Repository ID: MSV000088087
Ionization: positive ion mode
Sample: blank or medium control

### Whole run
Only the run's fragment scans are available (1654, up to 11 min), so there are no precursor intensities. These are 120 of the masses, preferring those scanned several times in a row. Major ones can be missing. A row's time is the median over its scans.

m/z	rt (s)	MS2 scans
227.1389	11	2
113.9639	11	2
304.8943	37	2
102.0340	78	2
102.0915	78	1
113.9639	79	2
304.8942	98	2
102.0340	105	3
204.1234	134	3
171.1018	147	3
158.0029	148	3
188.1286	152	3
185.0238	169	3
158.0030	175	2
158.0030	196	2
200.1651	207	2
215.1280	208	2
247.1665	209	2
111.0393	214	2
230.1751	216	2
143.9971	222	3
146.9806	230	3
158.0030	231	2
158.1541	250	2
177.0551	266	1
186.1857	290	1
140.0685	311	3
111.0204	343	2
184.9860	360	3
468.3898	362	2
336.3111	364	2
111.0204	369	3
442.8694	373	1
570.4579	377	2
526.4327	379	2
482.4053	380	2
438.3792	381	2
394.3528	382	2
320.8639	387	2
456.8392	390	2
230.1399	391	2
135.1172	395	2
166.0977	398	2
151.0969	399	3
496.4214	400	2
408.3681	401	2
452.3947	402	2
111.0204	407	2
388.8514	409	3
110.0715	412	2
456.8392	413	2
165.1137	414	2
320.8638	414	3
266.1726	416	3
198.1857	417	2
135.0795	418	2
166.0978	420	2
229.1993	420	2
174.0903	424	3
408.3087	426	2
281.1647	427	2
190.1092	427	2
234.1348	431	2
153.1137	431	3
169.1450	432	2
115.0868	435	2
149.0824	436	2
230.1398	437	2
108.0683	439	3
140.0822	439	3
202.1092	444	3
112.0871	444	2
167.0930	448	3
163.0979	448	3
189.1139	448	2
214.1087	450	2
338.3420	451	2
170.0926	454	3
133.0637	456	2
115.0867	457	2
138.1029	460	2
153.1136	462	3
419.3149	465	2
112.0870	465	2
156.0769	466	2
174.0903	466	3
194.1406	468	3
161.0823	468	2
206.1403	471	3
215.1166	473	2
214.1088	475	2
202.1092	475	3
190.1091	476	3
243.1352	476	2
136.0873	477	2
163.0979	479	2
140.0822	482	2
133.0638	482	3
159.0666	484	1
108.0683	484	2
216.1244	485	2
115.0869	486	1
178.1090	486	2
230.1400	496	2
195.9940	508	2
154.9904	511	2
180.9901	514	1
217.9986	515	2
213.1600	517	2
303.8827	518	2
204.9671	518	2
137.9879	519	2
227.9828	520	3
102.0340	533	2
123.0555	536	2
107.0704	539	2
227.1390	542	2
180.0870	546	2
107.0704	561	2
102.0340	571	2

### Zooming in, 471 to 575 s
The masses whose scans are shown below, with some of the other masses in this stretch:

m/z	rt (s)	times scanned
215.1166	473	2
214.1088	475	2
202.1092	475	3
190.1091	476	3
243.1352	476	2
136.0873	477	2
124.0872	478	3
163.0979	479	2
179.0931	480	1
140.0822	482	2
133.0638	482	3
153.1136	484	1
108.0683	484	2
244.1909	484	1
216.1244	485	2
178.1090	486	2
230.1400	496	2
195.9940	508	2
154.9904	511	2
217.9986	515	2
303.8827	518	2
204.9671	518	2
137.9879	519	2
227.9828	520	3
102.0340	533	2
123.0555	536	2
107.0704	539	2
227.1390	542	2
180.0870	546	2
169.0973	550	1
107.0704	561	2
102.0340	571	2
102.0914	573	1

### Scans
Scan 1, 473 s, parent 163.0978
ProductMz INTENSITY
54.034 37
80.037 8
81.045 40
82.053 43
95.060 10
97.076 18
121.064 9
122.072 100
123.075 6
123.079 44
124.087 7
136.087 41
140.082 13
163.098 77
Composition C8H11N4+; not identified further. (p = 1.00).
Peak formulas, by exact mass: 54.034 C3H4N+; 81.045 C4H5N2+ loss of C4H6N2; 95.060 C5H7N2+ loss of C3H4N2; 97.076 C5H9N2+ loss of C3H2N2; 122.072 C6H8N3+ loss of C2H3N; 123.079 C6H9N3+•; 124.087 C6H10N3+ loss of C2HN; 136.087 C7H10N3+ loss of HCN; 163.098 precursor

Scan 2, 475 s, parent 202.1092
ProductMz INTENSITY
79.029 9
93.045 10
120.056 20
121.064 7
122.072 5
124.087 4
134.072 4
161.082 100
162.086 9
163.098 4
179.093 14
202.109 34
Composition C10H12N5+; not identified further. (p = 0.99).
Peak formulas, by exact mass: 79.029 C4H3N2+; 93.045 C5H5N2+; 120.056 C6H6N3+ loss of C4H6N2; 122.072 C6H8N3+ loss of C4H4N2; 124.087 C6H10N3+ loss of C4H2N2; 134.072 C7H8N3+ loss of C3H4N2; 161.082 C8H9N4+ loss of C2H3N; 163.098 C8H11N4+ loss of C2HN; 202.109 precursor

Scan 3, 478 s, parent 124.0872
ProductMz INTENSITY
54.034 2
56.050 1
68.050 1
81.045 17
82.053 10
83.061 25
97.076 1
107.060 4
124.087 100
Composition C6H10N3+; not identified further. (p = 1.00).
Peak formulas, by exact mass: 54.034 C3H4N+ loss of C3H6N2; 56.050 C3H6N+ loss of C3H4N2; 68.050 C4H6N+ loss of C2H4N2; 81.045 C4H5N2+ loss of C2H5N; 83.061 C4H7N2+ loss of C2H3N; 97.076 C5H9N2+ loss of HCN; 107.060 C6H7N2+ loss of NH3; 124.087 precursor

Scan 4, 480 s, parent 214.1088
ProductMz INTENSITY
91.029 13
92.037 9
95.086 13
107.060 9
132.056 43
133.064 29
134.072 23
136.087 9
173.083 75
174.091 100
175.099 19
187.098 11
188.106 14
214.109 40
Composition C11H12N5+; not identified further. (p = 0.96).
Peak formulas, by exact mass: 91.029 C5H3N2+; 107.060 C6H7N2+; 132.056 C7H6N3+ loss of C4H6N2; 133.064 C7H7N3+•; 134.072 C7H8N3+ loss of C4H4N2; 136.087 C7H10N3+ loss of C4H2N2; 173.083 C9H9N4+ loss of C2H3N; 174.091 C9H10N4+•; 175.099 C9H11N4+ loss of C2HN; 187.098 C10H11N4+ loss of HCN; 188.106 C10H12N4+•; 214.109 precursor

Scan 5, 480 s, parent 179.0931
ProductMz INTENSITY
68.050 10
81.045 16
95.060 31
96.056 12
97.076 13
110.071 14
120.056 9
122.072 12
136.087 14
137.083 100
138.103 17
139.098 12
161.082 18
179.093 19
Composition C8H11N4O+; not identified further. (p = 0.96).
Peak formulas, by exact mass: 68.050 C4H6N+; 81.045 C4H5N2+ loss of C4H6N2O; 95.060 C5H7N2+ loss of C3H4N2O; 96.056 C4H6N3+ loss of C4H5NO; 97.076 C5H9N2+ loss of C3H2N2O; 110.071 C5H8N3+ loss of C3H3NO; 120.056 C6H6N3+ loss of C2H5NO; 122.072 C6H8N3+ loss of C2H3NO; 136.087 C7H10N3+ loss of HNCO; 137.083 C6H9N4+ loss of C2H2O; 161.082 C8H9N4+ loss of H2O; 179.093 precursor

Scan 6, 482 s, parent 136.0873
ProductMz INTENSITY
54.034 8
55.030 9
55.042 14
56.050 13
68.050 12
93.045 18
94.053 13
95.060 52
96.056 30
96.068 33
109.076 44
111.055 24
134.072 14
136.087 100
Composition C7H10N3+; not identified further. (p = 0.94).
Peak formulas, by exact mass: 54.034 C3H4N+ loss of C4H6N2; 55.030 C2H3N2+ loss of C5H7N; 56.050 C3H6N+ loss of C4H4N2; 68.050 C4H6N+ loss of C3H4N2; 93.045 C5H5N2+ loss of C2H5N; 94.053 C5H6N2+•; 95.060 C5H7N2+ loss of C2H3N; 96.056 C4H6N3+ loss of C3H4; 109.076 C6H9N2+ loss of HCN; 136.087 precursor

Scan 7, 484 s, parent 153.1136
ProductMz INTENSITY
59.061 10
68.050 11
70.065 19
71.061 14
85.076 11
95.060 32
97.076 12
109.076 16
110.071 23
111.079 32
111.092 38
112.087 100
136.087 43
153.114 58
Composition C7H13N4+; not identified further. (p = 1.00).
Peak formulas, by exact mass: 59.061 C2H7N2+ loss of C5H6N2; 68.050 C4H6N+ loss of C3H7N3; 70.065 C4H8N+ loss of C3H5N3; 71.061 C3H7N2+ loss of C4H6N2; 85.076 C4H9N2+ loss of C3H4N2; 95.060 C5H7N2+ loss of C2H6N2; 97.076 C5H9N2+ loss of C2H4N2; 109.076 C6H9N2+ loss of CH4N2; 110.071 C5H8N3+ loss of C2H5N; 111.092 C6H11N2+ loss of CH2N2; 112.087 C5H10N3+ loss of C2H3N; 136.087 C7H10N3+ loss of NH3; 153.114 precursor

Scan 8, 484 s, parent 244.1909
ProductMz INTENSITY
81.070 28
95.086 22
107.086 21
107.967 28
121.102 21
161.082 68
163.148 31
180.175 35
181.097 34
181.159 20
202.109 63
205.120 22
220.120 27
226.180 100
Ion C13H26NO3+, likely [M+H]+ of C13H25NO3; structure open. (p = 0.93).
Peak formulas, by exact mass: 81.070 C6H9+; 95.086 C7H11+; 107.086 C8H11+; 121.102 C9H13+; 163.148 C12H19+; 180.175 C12H22N+ loss of CH2O2 + H2O; 181.159 C12H21O+ loss of CH5NO2; 226.180 C13H24NO2+ loss of H2O

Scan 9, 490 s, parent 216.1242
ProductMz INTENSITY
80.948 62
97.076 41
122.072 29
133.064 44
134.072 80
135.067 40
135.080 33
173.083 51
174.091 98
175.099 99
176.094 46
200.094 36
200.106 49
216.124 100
Composition C11H14N5+; not identified further. Another ion of the same compound would help confirm this. (p = 0.90).
Peak formulas, by exact mass: 97.076 C5H9N2+; 122.072 C6H8N3+ loss of C5H6N2; 133.064 C7H7N3+•; 134.072 C7H8N3+ loss of C4H6N2; 135.067 C6H7N4+ loss of C5H7N; 135.080 C7H9N3+•; 173.083 C9H9N4+ loss of C2H5N; 174.091 C9H10N4+•; 175.099 C9H11N4+ loss of C2H3N; 176.094 C8H10N5+ loss of C3H4; 200.094 C10H10N5+ loss of CH4; 200.106 C11H12N4+•; 216.124 precursor

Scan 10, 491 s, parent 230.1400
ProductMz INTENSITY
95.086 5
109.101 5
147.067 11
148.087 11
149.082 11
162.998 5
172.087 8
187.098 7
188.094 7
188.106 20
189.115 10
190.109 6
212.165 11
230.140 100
Composition C12H16N5+; not identified further. Another ion of the same compound would help confirm this. (p = 0.93).
Peak formulas, by exact mass: 95.086 C7H11+; 109.101 C8H13+; 147.067 C7H7N4+ loss of C5H9N; 148.087 C8H10N3+ loss of C4H6N2; 149.082 C7H9N4+ loss of C5H7N; 172.087 C10H10N3+ loss of C2H6N2; 187.098 C10H11N4+ loss of C2H5N; 188.094 C9H10N5+ loss of C3H6; 188.106 C10H12N4+•; 189.115 C10H13N4+ loss of C2H3N; 230.140 precursor

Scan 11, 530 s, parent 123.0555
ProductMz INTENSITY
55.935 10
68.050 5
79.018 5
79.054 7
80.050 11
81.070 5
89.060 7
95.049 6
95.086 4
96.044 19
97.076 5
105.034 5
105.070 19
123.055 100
Ion C6H7N2O+, likely [M+H]+ of C6H6N2O; structure open.

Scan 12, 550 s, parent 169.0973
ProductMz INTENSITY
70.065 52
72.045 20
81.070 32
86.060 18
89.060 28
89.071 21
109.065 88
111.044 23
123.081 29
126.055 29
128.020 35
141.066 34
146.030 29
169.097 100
Ion C8H13N2O2+, likely [M+H]+ of C8H12N2O2; structure open. (p = 0.72).
Peak formulas, by exact mass: 70.065 C4H8N+ loss of C4H5NO2; 72.045 C3H6NO+ loss of C5H7NO; 81.070 C6H9+ loss of C2H4N2O2; 86.060 C4H8NO+ loss of C4H5NO; 89.071 C3H9N2O+ loss of C5H4O; 109.065 C7H9O+ loss of CH4N2O; 111.044 C6H7O2+ loss of C2H6N2; 126.055 C6H8NO2+ loss of C2H5N; 141.066 C6H9N2O2+ loss of C2H4; 169.097 precursor

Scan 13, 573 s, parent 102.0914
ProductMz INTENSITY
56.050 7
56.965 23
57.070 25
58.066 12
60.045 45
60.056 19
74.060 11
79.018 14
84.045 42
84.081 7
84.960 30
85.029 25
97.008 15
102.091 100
Composition C5H12NO+; not identified further.

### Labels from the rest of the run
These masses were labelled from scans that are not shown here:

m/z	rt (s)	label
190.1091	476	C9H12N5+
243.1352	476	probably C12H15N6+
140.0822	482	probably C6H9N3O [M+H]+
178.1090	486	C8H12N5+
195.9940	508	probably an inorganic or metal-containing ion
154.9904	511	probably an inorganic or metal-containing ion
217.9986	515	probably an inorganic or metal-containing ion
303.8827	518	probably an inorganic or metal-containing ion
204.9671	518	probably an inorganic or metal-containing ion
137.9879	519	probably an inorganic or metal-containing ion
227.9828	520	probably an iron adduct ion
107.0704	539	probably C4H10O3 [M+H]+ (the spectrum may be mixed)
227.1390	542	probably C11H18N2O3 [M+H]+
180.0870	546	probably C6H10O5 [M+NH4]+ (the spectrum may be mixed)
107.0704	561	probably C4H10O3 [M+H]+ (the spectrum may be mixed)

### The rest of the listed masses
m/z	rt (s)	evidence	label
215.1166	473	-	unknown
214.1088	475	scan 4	C11H12N5+
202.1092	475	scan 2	C10H12N5+
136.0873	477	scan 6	C7H10N3+
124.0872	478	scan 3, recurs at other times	C6H10N3+ (perhaps background, or a peak's tail)
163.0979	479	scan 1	C8H11N4+
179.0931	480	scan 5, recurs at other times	C8H11N4O+ (perhaps background, or a peak's tail)
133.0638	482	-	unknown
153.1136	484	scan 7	C7H13N4+
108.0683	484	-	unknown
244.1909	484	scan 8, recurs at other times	probably C13H25NO3 [M+H]+ (perhaps background, or a peak's tail)
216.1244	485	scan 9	probably C11H14N5+
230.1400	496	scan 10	probably C12H16N5+
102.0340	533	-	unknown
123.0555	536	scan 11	probably C6H6N2O [M+H]+
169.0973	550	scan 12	probably C8H12N2O2 [M+H]+
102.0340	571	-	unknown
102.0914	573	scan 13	probably C5H12NO+